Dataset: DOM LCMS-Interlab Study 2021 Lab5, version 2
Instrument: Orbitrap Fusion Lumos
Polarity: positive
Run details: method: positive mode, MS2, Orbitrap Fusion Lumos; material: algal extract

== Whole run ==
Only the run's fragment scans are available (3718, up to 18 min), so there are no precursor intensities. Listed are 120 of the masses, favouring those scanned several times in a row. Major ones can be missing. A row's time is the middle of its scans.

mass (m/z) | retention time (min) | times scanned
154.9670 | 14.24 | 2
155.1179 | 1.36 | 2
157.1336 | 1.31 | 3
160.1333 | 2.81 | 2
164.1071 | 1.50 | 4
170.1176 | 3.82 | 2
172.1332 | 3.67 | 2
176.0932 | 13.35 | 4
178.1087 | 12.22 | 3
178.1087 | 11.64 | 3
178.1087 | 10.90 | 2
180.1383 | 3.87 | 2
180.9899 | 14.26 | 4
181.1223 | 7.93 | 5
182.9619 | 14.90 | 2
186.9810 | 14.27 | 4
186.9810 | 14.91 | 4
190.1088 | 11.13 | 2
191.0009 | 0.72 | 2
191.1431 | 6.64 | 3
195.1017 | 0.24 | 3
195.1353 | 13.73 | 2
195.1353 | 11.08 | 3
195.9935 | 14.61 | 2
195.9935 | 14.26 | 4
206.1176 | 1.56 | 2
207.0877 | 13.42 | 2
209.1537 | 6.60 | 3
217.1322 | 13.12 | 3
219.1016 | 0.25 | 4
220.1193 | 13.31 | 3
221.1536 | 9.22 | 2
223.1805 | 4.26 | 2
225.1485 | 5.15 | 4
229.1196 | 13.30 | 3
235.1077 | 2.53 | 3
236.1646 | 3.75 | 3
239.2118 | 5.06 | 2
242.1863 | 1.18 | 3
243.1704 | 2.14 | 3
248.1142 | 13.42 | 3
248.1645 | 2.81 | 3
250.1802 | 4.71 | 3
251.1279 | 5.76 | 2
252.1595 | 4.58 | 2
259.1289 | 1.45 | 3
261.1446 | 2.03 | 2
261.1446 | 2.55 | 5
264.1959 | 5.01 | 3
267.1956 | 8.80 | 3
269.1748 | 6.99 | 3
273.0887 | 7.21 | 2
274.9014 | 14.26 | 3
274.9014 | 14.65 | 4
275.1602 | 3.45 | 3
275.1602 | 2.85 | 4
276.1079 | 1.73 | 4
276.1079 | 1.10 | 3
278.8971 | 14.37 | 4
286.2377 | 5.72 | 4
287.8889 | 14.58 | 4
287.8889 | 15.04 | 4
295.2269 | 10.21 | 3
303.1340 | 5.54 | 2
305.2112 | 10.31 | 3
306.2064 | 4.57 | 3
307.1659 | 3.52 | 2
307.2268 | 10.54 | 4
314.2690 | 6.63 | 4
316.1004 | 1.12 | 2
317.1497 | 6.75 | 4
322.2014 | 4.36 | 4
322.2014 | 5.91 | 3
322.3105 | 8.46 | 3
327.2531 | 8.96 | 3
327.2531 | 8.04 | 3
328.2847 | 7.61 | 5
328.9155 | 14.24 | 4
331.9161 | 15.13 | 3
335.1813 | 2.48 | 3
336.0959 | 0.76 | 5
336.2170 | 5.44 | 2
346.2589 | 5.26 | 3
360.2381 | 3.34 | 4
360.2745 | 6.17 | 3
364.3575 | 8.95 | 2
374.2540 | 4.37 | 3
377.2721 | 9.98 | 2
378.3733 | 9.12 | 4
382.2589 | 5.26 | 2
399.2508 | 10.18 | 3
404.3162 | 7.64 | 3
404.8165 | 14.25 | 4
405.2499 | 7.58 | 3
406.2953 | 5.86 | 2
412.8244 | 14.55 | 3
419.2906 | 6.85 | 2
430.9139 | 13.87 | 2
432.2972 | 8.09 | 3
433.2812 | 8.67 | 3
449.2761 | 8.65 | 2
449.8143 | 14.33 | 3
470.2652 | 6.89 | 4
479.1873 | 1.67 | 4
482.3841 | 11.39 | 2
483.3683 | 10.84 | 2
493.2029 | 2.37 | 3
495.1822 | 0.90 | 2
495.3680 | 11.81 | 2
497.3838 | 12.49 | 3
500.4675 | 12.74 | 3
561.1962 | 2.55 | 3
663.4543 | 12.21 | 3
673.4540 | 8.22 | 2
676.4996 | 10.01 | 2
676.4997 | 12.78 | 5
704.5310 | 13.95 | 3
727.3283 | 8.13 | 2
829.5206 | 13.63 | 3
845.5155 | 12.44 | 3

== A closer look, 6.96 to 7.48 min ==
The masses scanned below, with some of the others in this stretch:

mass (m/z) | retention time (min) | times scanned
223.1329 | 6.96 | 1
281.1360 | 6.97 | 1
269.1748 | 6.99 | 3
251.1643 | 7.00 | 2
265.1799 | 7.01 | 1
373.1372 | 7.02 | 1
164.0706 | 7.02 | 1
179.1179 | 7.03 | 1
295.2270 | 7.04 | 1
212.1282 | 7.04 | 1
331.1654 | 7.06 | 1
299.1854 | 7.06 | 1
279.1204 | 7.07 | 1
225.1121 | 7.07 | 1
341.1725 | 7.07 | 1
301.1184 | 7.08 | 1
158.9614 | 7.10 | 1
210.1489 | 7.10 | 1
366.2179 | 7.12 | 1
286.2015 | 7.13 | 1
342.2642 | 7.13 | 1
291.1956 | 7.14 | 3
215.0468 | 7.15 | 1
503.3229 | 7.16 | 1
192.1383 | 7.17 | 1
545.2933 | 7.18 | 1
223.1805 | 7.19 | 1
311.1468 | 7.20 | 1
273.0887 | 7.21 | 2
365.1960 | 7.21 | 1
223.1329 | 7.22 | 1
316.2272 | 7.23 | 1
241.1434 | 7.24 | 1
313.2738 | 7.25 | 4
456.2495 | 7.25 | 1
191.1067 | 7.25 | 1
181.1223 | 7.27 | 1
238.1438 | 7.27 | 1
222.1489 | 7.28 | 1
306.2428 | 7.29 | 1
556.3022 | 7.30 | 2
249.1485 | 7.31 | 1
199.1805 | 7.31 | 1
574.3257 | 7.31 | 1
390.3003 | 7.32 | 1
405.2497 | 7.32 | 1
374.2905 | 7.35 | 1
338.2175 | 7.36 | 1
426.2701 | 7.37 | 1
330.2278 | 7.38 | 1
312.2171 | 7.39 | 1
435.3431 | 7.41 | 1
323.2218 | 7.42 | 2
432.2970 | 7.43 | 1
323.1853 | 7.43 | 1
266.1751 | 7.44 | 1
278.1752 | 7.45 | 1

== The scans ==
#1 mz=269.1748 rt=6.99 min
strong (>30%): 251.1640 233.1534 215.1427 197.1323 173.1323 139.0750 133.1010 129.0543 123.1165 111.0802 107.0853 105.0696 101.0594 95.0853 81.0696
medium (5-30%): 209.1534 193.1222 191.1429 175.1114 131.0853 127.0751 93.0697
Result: The ion is C15H25O4+. Confidence 1.00.
Assigned peaks: 251.1640 C15H23O3+ (H2O lost) | 233.1534 C15H21O2+ (2 H2O lost) | 215.1427 C15H19O+ (3 H2O lost) | 209.1534 C13H21O2+ (C2H4O2 lost) | 197.1323 C15H17+ | 193.1222 C12H17O2+ (C3H8O2 lost) | 191.1429 C13H19O+ (C2H6O3 lost) | 175.1114 C12H15O+ | 173.1323 C13H17+ | 139.0750 C8H11O2+ | 133.1010 C10H13+ | 131.0853 C10H11+ | 129.0543 C6H9O3+ | 127.0751 C7H11O2+ | 123.1165 C9H15+ | 111.0802 C7H11O+ | 107.0853 C8H11+ | 105.0696 C8H9+ | 101.0594 C5H9O2+ | 95.0853 C7H11+ | 93.0697 C7H9+ | 81.0696 C6H9+

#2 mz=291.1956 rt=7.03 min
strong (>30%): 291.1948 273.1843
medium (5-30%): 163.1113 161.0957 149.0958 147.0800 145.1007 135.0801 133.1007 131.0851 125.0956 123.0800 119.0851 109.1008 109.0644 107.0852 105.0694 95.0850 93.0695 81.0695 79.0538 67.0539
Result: The ion is C18H27O3+. Confidence 1.00.
Assigned peaks: 291.1948 precursor | 273.1843 C18H25O2+ (H2O lost) | 163.1113 C11H15O+ | 161.0957 C11H13O+ | 149.0958 C10H13O+ | 147.0800 C10H11O+ | 145.1007 C11H13+ | 135.0801 C9H11O+ | 133.1007 C10H13+ | 131.0851 C10H11+ | 125.0956 C8H13O+ | 123.0800 C8H11O+ | 119.0851 C9H11+ | 109.1008 C8H13+ | 109.0644 C7H9O+ | 107.0852 C8H11+ | 105.0694 C8H9+ | 95.0850 C7H11+ | 93.0695 C7H9+ | 81.0695 C6H9+ | 79.0538 C6H7+ | 67.0539 C5H7+

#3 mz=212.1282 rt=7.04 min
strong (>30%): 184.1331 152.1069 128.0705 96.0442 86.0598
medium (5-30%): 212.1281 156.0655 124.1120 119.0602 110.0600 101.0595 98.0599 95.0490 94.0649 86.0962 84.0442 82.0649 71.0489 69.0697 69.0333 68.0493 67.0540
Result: The ion is C11H18NO3+. Confidence 0.98. Likely class: Carboxylic acids and derivatives.
Assigned peaks: 212.1281 precursor | 184.1331 C10H18NO2+ (CO lost) | 156.0655 C7H10NO3+ (C4H8 lost) | 152.1069 C9H14NO+ (C2H4O2 lost) | 128.0705 C6H10NO2+ (C5H8O lost) | 124.1120 C8H14N+ (C3H4O3 lost) | 110.0600 C6H8NO+ | 101.0595 C5H9O2+ | 98.0599 C5H8NO+ | 96.0442 C5H6NO+ | 95.0490 C6H7O+ | 94.0649 C6H8N+ | 86.0962 C5H12N+ | 86.0598 C4H8NO+ | 84.0442 C4H6NO+ | 82.0649 C5H8N+ | 71.0489 C4H7O+ | 69.0697 C5H9+ | 69.0333 C4H5O+ | 68.0493 C4H6N+ | 67.0540 C5H7+

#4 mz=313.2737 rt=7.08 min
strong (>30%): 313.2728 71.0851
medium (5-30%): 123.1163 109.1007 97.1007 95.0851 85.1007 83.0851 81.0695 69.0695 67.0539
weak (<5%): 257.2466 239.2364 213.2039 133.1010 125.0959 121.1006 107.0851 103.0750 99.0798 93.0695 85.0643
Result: Tentatively the lipid MG 16:0 (C19H38O4, [M+H-H2O]+). Confidence 0.52.
Assigned peaks: 313.2728 precursor | 257.2466 C16H33O2+ (C3H4O lost) | 239.2364 C16H31O+ (C3H6O2 lost) | 133.1010 C10H13+ | 125.0959 C8H13O+ | 123.1163 C9H15+ | 121.1006 C9H13+ | 109.1007 C8H13+ | 107.0851 C8H11+ | 103.0750 C5H11O2+ | 99.0798 C6H11O+ | 97.1007 C7H13+ | 95.0851 C7H11+ | 93.0695 C7H9+ | 85.1007 C6H13+ | 85.0643 C5H9O+ | 83.0851 C6H11+ | 81.0695 C6H9+ | 71.0851 C5H11+ | 69.0695 C5H9+ | 67.0539 C5H7+

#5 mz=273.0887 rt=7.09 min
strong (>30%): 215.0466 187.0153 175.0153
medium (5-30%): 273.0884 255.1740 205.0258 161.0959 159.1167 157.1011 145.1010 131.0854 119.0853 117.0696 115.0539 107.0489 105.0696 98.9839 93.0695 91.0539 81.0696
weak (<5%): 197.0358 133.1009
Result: Tentative composition C12H18O5P+. Confidence 0.78.
Assigned peaks: 273.0884 precursor | 215.0466 C9H12O4P+ (C3H6O lost) | 205.0258 C7H10O5P+ (C5H8 lost) | 197.0358 C9H10O3P+ (C3H8O2 lost) | 187.0153 C7H8O4P+ (C5H10O lost) | 175.0153 C6H8O4P+ (C6H10O lost) | 161.0959 C11H13O+ | 145.1010 C11H13+ | 133.1009 C10H13+ | 131.0854 C10H11+ | 119.0853 C9H11+ | 117.0696 C9H9+ | 115.0539 C9H7+ | 107.0489 C7H7O+ | 105.0696 C8H9+ | 98.9839 H4O4P+ | 93.0695 C7H9+ | 91.0539 C7H7+ | 81.0696 C6H9+

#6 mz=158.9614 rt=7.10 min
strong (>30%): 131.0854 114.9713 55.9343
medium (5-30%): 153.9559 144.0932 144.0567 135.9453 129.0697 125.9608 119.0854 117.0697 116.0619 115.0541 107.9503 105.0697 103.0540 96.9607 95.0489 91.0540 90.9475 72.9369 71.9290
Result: Reads as salt cluster ion. Confidence 0.80.

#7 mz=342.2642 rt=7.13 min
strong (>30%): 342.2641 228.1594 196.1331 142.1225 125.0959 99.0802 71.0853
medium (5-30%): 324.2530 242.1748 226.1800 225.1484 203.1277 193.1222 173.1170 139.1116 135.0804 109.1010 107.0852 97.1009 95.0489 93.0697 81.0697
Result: Tentative composition C19H36NO4+. Confidence 0.89.
Assigned peaks: 342.2641 precursor | 324.2530 C19H34NO3+ (H2O lost) | 242.1748 C13H24NO3+ | 228.1594 C12H22NO3+ | 226.1800 C13H24NO2+ | 225.1484 C13H21O3+ | 203.1277 C10H19O4+ | 196.1331 C11H18NO2+ | 173.1170 C9H17O3+ | 142.1225 C8H16NO+ | 139.1116 C9H15O+ | 135.0804 C9H11O+ | 125.0959 C8H13O+ | 109.1010 C8H13+ | 107.0852 C8H11+ | 99.0802 C6H11O+ | 97.1009 C7H13+ | 95.0489 C6H7O+ | 93.0697 C7H9+ | 81.0697 C6H9+ | 71.0853 C5H11+

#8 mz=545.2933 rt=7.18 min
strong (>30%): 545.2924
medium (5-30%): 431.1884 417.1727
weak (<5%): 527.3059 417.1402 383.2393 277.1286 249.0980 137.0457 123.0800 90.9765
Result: No confident match or formula.

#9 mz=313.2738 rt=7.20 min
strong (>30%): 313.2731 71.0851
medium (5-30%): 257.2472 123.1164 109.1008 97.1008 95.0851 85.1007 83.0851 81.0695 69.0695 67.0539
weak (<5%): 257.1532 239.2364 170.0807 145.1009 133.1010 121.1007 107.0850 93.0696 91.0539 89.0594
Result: Tentatively the lipid MG 16:0 (C19H38O4, [M+H-H2O]+). Confidence 0.51.
Assigned peaks: 313.2731 precursor | 257.2472 C16H33O2+ (C3H4O lost) | 239.2364 C16H31O+ (C3H6O2 lost) | 145.1009 C11H13+ | 133.1010 C10H13+ | 123.1164 C9H15+ | 121.1007 C9H13+ | 109.1008 C8H13+ | 107.0850 C8H11+ | 97.1008 C7H13+ | 95.0851 C7H11+ | 93.0696 C7H9+ | 91.0539 C7H7+ | 85.1007 C6H13+ | 83.0851 C6H11+ | 81.0695 C6H9+ | 71.0851 C5H11+ | 69.0695 C5H9+ | 67.0539 C5H7+

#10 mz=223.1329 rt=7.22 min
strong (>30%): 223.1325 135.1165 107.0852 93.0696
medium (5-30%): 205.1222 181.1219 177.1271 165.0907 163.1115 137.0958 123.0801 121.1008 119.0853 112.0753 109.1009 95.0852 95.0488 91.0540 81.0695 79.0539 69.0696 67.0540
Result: Likely formula C13H18O3 ([M+H]+, ion C13H19O3+). Confidence 0.79.
Assigned peaks: 223.1325 precursor | 205.1222 C13H17O2+ (H2O lost) | 181.1219 C11H17O2+ (C2H2O lost) | 177.1271 C12H17O+ (CH2O2 lost) | 165.0907 C10H13O2+ (C3H6O lost) | 163.1115 C11H15O+ (C2H4O2 lost) | 137.0958 C9H13O+ (C4H6O2 lost) | 135.1165 C10H15+ (C3H4O3 lost) | 123.0801 C8H11O+ | 121.1008 C9H13+ | 119.0853 C9H11+ | 109.1009 C8H13+ | 107.0852 C8H11+ | 95.0852 C7H11+ | 95.0488 C6H7O+ | 93.0696 C7H9+ | 91.0540 C7H7+ | 81.0695 C6H9+ | 79.0539 C6H7+ | 69.0696 C5H9+ | 67.0540 C5H7+

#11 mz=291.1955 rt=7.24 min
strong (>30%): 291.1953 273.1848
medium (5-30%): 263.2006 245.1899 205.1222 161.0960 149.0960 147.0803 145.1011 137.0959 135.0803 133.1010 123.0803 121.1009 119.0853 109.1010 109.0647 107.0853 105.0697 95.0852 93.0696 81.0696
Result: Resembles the [M+H]+ spectrum of 8-[3-oxo-2-[(E)-pent-2-enyl]cyclopenten-1-yl]octanoic acid (CCC=CCC1=C(CCCCCCCC(=O)O)CCC1=O, m/z 293.2111); the precursor differs by -H2. 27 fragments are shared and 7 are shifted. So [M+H]+ of C18H26O3. Most simply two fewer hydrogens (one more ring or double bond), position undetermined. The link is tentative.
Assigned peaks: 291.1953 precursor | 273.1848 C18H25O2+ (H2O lost) | 245.1899 C17H25O+ (CH2O2 lost) | 161.0960 C11H13O+ | 149.0960 C10H13O+ | 147.0803 C10H11O+ | 145.1011 C11H13+ | 137.0959 C9H13O+ | 135.0803 C9H11O+ | 133.1010 C10H13+ | 123.0803 C8H11O+ | 121.1009 C9H13+ | 119.0853 C9H11+ | 109.1010 C8H13+ | 109.0647 C7H9O+ | 107.0853 C8H11+ | 105.0697 C8H9+ | 95.0852 C7H11+ | 93.0696 C7H9+ | 81.0696 C6H9+

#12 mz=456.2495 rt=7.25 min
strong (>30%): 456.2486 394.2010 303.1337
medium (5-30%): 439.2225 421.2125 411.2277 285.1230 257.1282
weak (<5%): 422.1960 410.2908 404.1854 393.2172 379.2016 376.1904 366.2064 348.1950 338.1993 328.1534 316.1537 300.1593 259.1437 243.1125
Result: The ion is C25H34N3O5+. Confidence 0.99.
Assigned peaks: 456.2486 precursor | 439.2225 C25H31N2O5+ (NH3 lost) | 411.2277 C24H31N2O4+ (CH3NO lost) | 394.2010 C24H28NO4+ (CH6N2O lost) | 393.2172 C24H29N2O3+ (CH5NO2 lost) | 328.1534 C19H22NO4+ | 303.1337 C16H19N2O4+ | 300.1593 C18H22NO3+ | 285.1230 C16H17N2O3+ | 257.1282 C15H17N2O2+

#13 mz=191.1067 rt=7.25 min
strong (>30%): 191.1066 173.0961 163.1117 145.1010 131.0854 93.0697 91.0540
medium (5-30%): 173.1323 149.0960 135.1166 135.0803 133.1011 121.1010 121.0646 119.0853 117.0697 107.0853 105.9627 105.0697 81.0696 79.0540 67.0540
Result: The ion is C12H15O2+. Confidence 1.00.
Assigned peaks: 191.1066 precursor | 173.0961 C12H13O+ (H2O lost) | 163.1117 C11H15O+ (CO lost) | 149.0960 C10H13O+ (C2H2O lost) | 145.1010 C11H13+ (CH2O2 lost) | 135.1166 C10H15+ (C2O2 lost) | 135.0803 C9H11O+ (C3H4O lost) | 133.1011 C10H13+ (C2H2O2 lost) | 131.0854 C10H11+ (C2H4O2 lost) | 121.1010 C9H13+ (C3H2O2 lost) | 121.0646 C8H9O+ (C4H6O lost) | 119.0853 C9H11+ (C3H4O2 lost) | 117.0697 C9H9+ (C3H6O2 lost) | 107.0853 C8H11+ (C4H4O2 lost) | 105.0697 C8H9+ (C4H6O2 lost) | 93.0697 C7H9+ (C5H6O2 lost) | 91.0540 C7H7+ | 81.0696 C6H9+ | 79.0540 C6H7+ | 67.0540 C5H7+

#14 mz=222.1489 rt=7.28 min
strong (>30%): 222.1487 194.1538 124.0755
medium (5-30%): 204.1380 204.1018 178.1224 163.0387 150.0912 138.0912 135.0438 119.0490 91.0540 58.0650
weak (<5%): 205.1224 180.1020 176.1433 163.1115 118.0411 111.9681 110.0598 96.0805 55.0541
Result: The ion is C13H20NO2+. Confidence 0.99.
Assigned peaks: 222.1487 precursor | 204.1380 C13H18NO+ (H2O lost) | 194.1538 C12H20NO+ (CO lost) | 180.1020 C10H14NO2+ (C3H6 lost) | 178.1224 C11H16NO+ (C2H4O lost) | 176.1433 C12H18N+ (CH2O2 lost) | 163.1115 C11H15O+ (C2H5NO lost) | 150.0912 C9H12NO+ (C4H8O lost) | 138.0912 C8H12NO+ (C5H8O lost) | 135.0438 C8H7O2+ (C5H13N lost) | 124.0755 C7H10NO+ (C6H10O lost) | 119.0490 C8H7O+ | 110.0598 C6H8NO+ | 96.0805 C6H10N+ | 91.0540 C7H7+ | 58.0650 C3H8N+ | 55.0541 C4H7+

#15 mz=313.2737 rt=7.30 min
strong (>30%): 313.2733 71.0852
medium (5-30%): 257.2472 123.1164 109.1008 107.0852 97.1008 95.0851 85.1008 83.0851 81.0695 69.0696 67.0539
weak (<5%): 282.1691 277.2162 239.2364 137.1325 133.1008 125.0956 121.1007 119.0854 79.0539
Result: The ion is C19H37O3+. Confidence 1.00.
Assigned peaks: 313.2733 precursor | 257.2472 C16H33O2+ (C3H4O lost) | 239.2364 C16H31O+ (C3H6O2 lost) | 137.1325 C10H17+ | 133.1008 C10H13+ | 125.0956 C8H13O+ | 123.1164 C9H15+ | 121.1007 C9H13+ | 119.0854 C9H11+ | 109.1008 C8H13+ | 107.0852 C8H11+ | 97.1008 C7H13+ | 95.0851 C7H11+ | 85.1008 C6H13+ | 83.0851 C6H11+ | 81.0695 C6H9+ | 79.0539 C6H7+ | 71.0852 C5H11+ | 69.0696 C5H9+ | 67.0539 C5H7+

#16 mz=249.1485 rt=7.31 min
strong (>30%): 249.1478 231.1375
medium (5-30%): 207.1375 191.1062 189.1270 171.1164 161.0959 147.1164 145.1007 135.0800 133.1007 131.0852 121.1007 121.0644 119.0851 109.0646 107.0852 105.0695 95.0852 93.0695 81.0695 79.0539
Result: The ion is C15H21O3+. Confidence 1.00.
Assigned peaks: 249.1478 precursor | 231.1375 C15H19O2+ (H2O lost) | 207.1375 C13H19O2+ (C2H2O lost) | 191.1062 C12H15O2+ (C3H6O lost) | 189.1270 C13H17O+ (C2H4O2 lost) | 171.1164 C13H15+ (C2H6O3 lost) | 161.0959 C11H13O+ (C4H8O2 lost) | 147.1164 C11H15+ | 145.1007 C11H13+ | 135.0800 C9H11O+ | 133.1007 C10H13+ | 131.0852 C10H11+ | 121.1007 C9H13+ | 121.0644 C8H9O+ | 119.0851 C9H11+ | 109.0646 C7H9O+ | 107.0852 C8H11+ | 105.0695 C8H9+ | 95.0852 C7H11+ | 93.0695 C7H9+ | 81.0695 C6H9+ | 79.0539 C6H7+

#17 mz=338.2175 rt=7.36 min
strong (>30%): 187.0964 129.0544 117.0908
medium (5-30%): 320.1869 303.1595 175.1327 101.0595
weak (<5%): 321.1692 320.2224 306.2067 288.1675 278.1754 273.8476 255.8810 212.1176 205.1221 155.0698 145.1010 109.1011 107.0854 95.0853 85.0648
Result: Likely formula C15H28O7 ([M+NH4]+, ion C15H32NO7+). Confidence 0.90.
Assigned peaks: 175.1327 C9H19O3+ | 129.0544 C6H9O3+ | 117.0908 C6H13O2+ | 109.1011 C8H13+ | 107.0854 C8H11+ | 101.0595 C5H9O2+

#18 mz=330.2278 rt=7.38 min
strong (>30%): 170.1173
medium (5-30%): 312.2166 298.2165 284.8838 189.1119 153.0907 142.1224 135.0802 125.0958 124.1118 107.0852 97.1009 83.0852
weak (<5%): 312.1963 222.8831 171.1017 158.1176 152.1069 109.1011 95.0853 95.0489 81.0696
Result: The ion is C17H32NO5+. Confidence 1.00.
Assigned peaks: 312.2166 C17H30NO4+ (H2O lost) | 189.1119 C9H17O4+ | 170.1173 C9H16NO2+ | 153.0907 C9H13O2+ | 142.1224 C8H16NO+ | 135.0802 C9H11O+ | 125.0958 C8H13O+ | 124.1118 C8H14N+ | 107.0852 C8H11+ | 97.1009 C7H13+ | 83.0852 C6H11+ | 81.0696 C6H9+

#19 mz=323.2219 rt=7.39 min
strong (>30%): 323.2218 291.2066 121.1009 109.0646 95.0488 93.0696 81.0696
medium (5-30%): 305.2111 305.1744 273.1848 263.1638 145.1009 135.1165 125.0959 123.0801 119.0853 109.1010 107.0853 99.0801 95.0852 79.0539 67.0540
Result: The ion is C19H31O4+. Confidence 1.00.
Assigned peaks: 323.2218 precursor | 305.2111 C19H29O3+ (H2O lost) | 273.1848 C18H25O2+ | 263.1638 C16H23O3+ (C3H8O lost) | 145.1009 C11H13+ | 135.1165 C10H15+ | 125.0959 C8H13O+ | 123.0801 C8H11O+ | 121.1009 C9H13+ | 119.0853 C9H11+ | 109.1010 C8H13+ | 109.0646 C7H9O+ | 107.0853 C8H11+ | 99.0801 C6H11O+ | 95.0852 C7H11+ | 95.0488 C6H7O+ | 93.0696 C7H9+ | 81.0696 C6H9+ | 79.0539 C6H7+ | 67.0540 C5H7+

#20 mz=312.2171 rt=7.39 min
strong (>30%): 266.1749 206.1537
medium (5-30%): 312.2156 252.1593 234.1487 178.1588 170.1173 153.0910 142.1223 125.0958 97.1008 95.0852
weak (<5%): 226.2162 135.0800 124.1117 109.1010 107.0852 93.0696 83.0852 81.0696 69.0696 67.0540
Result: The ion is C17H30NO4+. Confidence 0.99.
Assigned peaks: 312.2156 precursor | 266.1749 C15H24NO3+ (C2H6O lost) | 252.1593 C14H22NO3+ (C3H8O lost) | 234.1487 C14H20NO2+ | 206.1537 C13H20NO+ | 178.1588 C12H20N+ | 170.1173 C9H16NO2+ | 153.0910 C9H13O2+ | 142.1223 C8H16NO+ | 135.0800 C9H11O+ | 125.0958 C8H13O+ | 107.0852 C8H11+ | 97.1008 C7H13+ | 95.0852 C7H11+ | 93.0696 C7H9+ | 83.0852 C6H11+ | 81.0696 C6H9+

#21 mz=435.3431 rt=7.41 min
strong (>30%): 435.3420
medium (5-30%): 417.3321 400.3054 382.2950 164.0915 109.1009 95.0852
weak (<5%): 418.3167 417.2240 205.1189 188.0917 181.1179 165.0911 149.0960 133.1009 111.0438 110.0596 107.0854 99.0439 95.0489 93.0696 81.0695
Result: Tentative composition C22H47N2O6+. Confidence 0.60.
Assigned peaks: 435.3420 precursor | 417.3321 C22H45N2O5+ (H2O lost) | 400.3054 C22H42NO5+ (H2O + NH3 lost) | 382.2950 C22H40NO4+ (2 H2O + NH3 lost) | 188.0917 C8H14NO4+ | 181.1179 C6H17N2O4+ | 165.0911 C10H13O2+ | 164.0915 C6H14NO4+ | 149.0960 C10H13O+ | 133.1009 C10H13+ | 111.0438 C6H7O2+ | 110.0596 C6H8NO+ | 109.1009 C8H13+ | 107.0854 C8H11+ | 99.0439 C5H7O2+ | 95.0852 C7H11+ | 95.0489 C6H7O+ | 93.0696 C7H9+ | 81.0695 C6H9+

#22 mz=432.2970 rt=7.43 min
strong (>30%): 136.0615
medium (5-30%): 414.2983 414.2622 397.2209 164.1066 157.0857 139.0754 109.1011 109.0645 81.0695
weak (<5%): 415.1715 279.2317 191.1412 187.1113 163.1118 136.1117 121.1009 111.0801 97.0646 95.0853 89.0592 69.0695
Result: Fragments with one fitting formula: 164.1066 C10H14NO+, 157.0857 C8H13O3+, 139.0754 C8H11O2+, 136.0615 C5H6N5+, 109.1011 C8H13+, 109.0645 C7H9O+, 81.0695 C6H9+. Formula candidates: C23H38N5O3+ 0.22.

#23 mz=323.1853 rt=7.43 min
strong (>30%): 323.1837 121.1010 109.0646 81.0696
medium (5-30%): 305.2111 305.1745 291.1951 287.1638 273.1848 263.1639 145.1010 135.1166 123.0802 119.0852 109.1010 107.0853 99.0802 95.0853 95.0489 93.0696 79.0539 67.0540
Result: The ion is C18H27O5+. Confidence 0.99.
Assigned peaks: 323.1837 precursor | 305.1745 C18H25O4+ (H2O lost) | 287.1638 C18H23O3+ (2 H2O lost) | 263.1639 C16H23O3+ (C2H4O2 lost) | 145.1010 C11H13+ | 135.1166 C10H15+ | 123.0802 C8H11O+ | 121.1010 C9H13+ | 119.0852 C9H11+ | 109.1010 C8H13+ | 109.0646 C7H9O+ | 107.0853 C8H11+ | 99.0802 C6H11O+ | 95.0853 C7H11+ | 95.0489 C6H7O+ | 93.0696 C7H9+ | 81.0696 C6H9+ | 79.0539 C6H7+ | 67.0540 C5H7+

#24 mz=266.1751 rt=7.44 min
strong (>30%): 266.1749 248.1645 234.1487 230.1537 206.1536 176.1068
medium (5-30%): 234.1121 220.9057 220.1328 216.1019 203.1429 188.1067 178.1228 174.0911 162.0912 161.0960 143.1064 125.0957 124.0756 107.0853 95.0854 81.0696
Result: The ion is C15H24NO3+. Confidence 1.00.
Assigned peaks: 266.1749 precursor | 248.1645 C15H22NO2+ (H2O lost) | 234.1487 C14H20NO2+ (CH4O lost) | 230.1537 C15H20NO+ (2 H2O lost) | 220.1328 C13H18NO2+ (C2H6O lost) | 206.1536 C13H20NO+ (C2H4O2 lost) | 203.1429 C14H19O+ (CH5NO2 lost) | 188.1067 C12H14NO+ | 178.1228 C11H16NO+ (C4H8O2 lost) | 176.1068 C11H14NO+ (C4H10O2 lost) | 162.0912 C10H12NO+ | 161.0960 C11H13O+ | 143.1064 C8H15O2+ | 125.0957 C8H13O+ | 124.0756 C7H10NO+ | 107.0853 C8H11+ | 95.0854 C7H11+ | 81.0696 C6H9+

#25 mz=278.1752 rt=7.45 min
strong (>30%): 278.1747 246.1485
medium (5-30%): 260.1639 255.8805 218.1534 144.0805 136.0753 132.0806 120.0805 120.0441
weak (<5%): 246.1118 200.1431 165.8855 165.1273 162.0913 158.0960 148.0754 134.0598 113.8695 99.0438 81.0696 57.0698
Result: Likely formula C16H23NO3 ([M+H]+, ion C16H24NO3+). Confidence 0.96.
Assigned peaks: 278.1747 precursor | 260.1639 C16H22NO2+ (H2O lost) | 246.1485 C15H20NO2+ (CH4O lost) | 218.1534 C14H20NO+ (C2H4O2 lost) | 158.0960 C11H12N+ | 148.0754 C9H10NO+ | 144.0805 C10H10N+ | 136.0753 C8H10NO+ | 134.0598 C8H8NO+ | 132.0806 C9H10N+ | 120.0805 C8H10N+ | 120.0441 C7H6NO+ | 81.0696 C6H9+

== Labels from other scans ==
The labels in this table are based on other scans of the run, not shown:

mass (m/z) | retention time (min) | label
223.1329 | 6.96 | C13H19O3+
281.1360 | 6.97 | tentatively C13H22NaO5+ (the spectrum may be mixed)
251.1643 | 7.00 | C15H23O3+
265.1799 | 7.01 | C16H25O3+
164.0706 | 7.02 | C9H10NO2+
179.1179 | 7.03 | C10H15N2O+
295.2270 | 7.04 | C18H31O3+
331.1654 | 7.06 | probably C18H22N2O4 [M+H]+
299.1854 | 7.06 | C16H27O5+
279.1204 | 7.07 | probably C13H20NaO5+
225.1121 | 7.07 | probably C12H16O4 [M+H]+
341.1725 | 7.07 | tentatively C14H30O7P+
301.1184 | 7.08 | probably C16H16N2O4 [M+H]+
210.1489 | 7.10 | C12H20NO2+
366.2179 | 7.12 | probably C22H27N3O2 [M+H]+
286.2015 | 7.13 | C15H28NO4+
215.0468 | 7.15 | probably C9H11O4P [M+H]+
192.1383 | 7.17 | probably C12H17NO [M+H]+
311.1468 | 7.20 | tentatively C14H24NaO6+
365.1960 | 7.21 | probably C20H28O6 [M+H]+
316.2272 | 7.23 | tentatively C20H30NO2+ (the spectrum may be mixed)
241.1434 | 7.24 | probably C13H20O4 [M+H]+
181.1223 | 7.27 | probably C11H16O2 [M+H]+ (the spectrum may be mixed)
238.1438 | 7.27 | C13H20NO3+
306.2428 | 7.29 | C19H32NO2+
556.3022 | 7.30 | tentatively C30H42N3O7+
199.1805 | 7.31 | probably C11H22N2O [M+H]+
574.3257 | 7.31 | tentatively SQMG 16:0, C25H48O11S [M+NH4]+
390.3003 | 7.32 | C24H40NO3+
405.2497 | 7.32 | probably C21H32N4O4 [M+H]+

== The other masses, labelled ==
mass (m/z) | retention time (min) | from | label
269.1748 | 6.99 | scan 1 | C15H25O4+
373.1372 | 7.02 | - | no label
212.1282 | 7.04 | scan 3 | C11H18NO3+
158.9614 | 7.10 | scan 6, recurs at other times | probably a salt cluster ion (perhaps background, or a peak's tail)
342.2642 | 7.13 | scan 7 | tentatively C19H36NO4+
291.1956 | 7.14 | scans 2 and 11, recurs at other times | probably C18H26O3 [M+H]+ (perhaps background, or a peak's tail)
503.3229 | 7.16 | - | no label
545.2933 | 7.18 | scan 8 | no label
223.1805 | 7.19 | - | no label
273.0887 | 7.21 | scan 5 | tentatively C12H18O5P+
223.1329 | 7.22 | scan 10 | probably C13H18O3 [M+H]+
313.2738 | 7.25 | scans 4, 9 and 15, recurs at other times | tentatively MG 16:0, C19H38O4 [M+H-H2O]+ (perhaps background, or a peak's tail)
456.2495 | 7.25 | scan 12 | C25H34N3O5+
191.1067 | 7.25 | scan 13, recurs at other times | C12H15O2+ (perhaps background, or a peak's tail)
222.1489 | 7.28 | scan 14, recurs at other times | C13H20NO2+ (perhaps background, or a peak's tail)
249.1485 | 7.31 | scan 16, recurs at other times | C15H21O3+ (perhaps background, or a peak's tail)
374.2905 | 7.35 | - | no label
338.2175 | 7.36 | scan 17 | probably C15H28O7 [M+NH4]+
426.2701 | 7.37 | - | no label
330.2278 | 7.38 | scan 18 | C17H32NO5+
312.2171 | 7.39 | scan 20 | C17H30NO4+
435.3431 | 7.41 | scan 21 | tentatively C22H47N2O6+
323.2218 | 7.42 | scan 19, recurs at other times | C19H31O4+ (perhaps background, or a peak's tail)
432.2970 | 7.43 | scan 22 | no label
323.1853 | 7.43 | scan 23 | C18H27O5+
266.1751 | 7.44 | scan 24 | C15H24NO3+
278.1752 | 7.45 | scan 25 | probably C16H23NO3 [M+H]+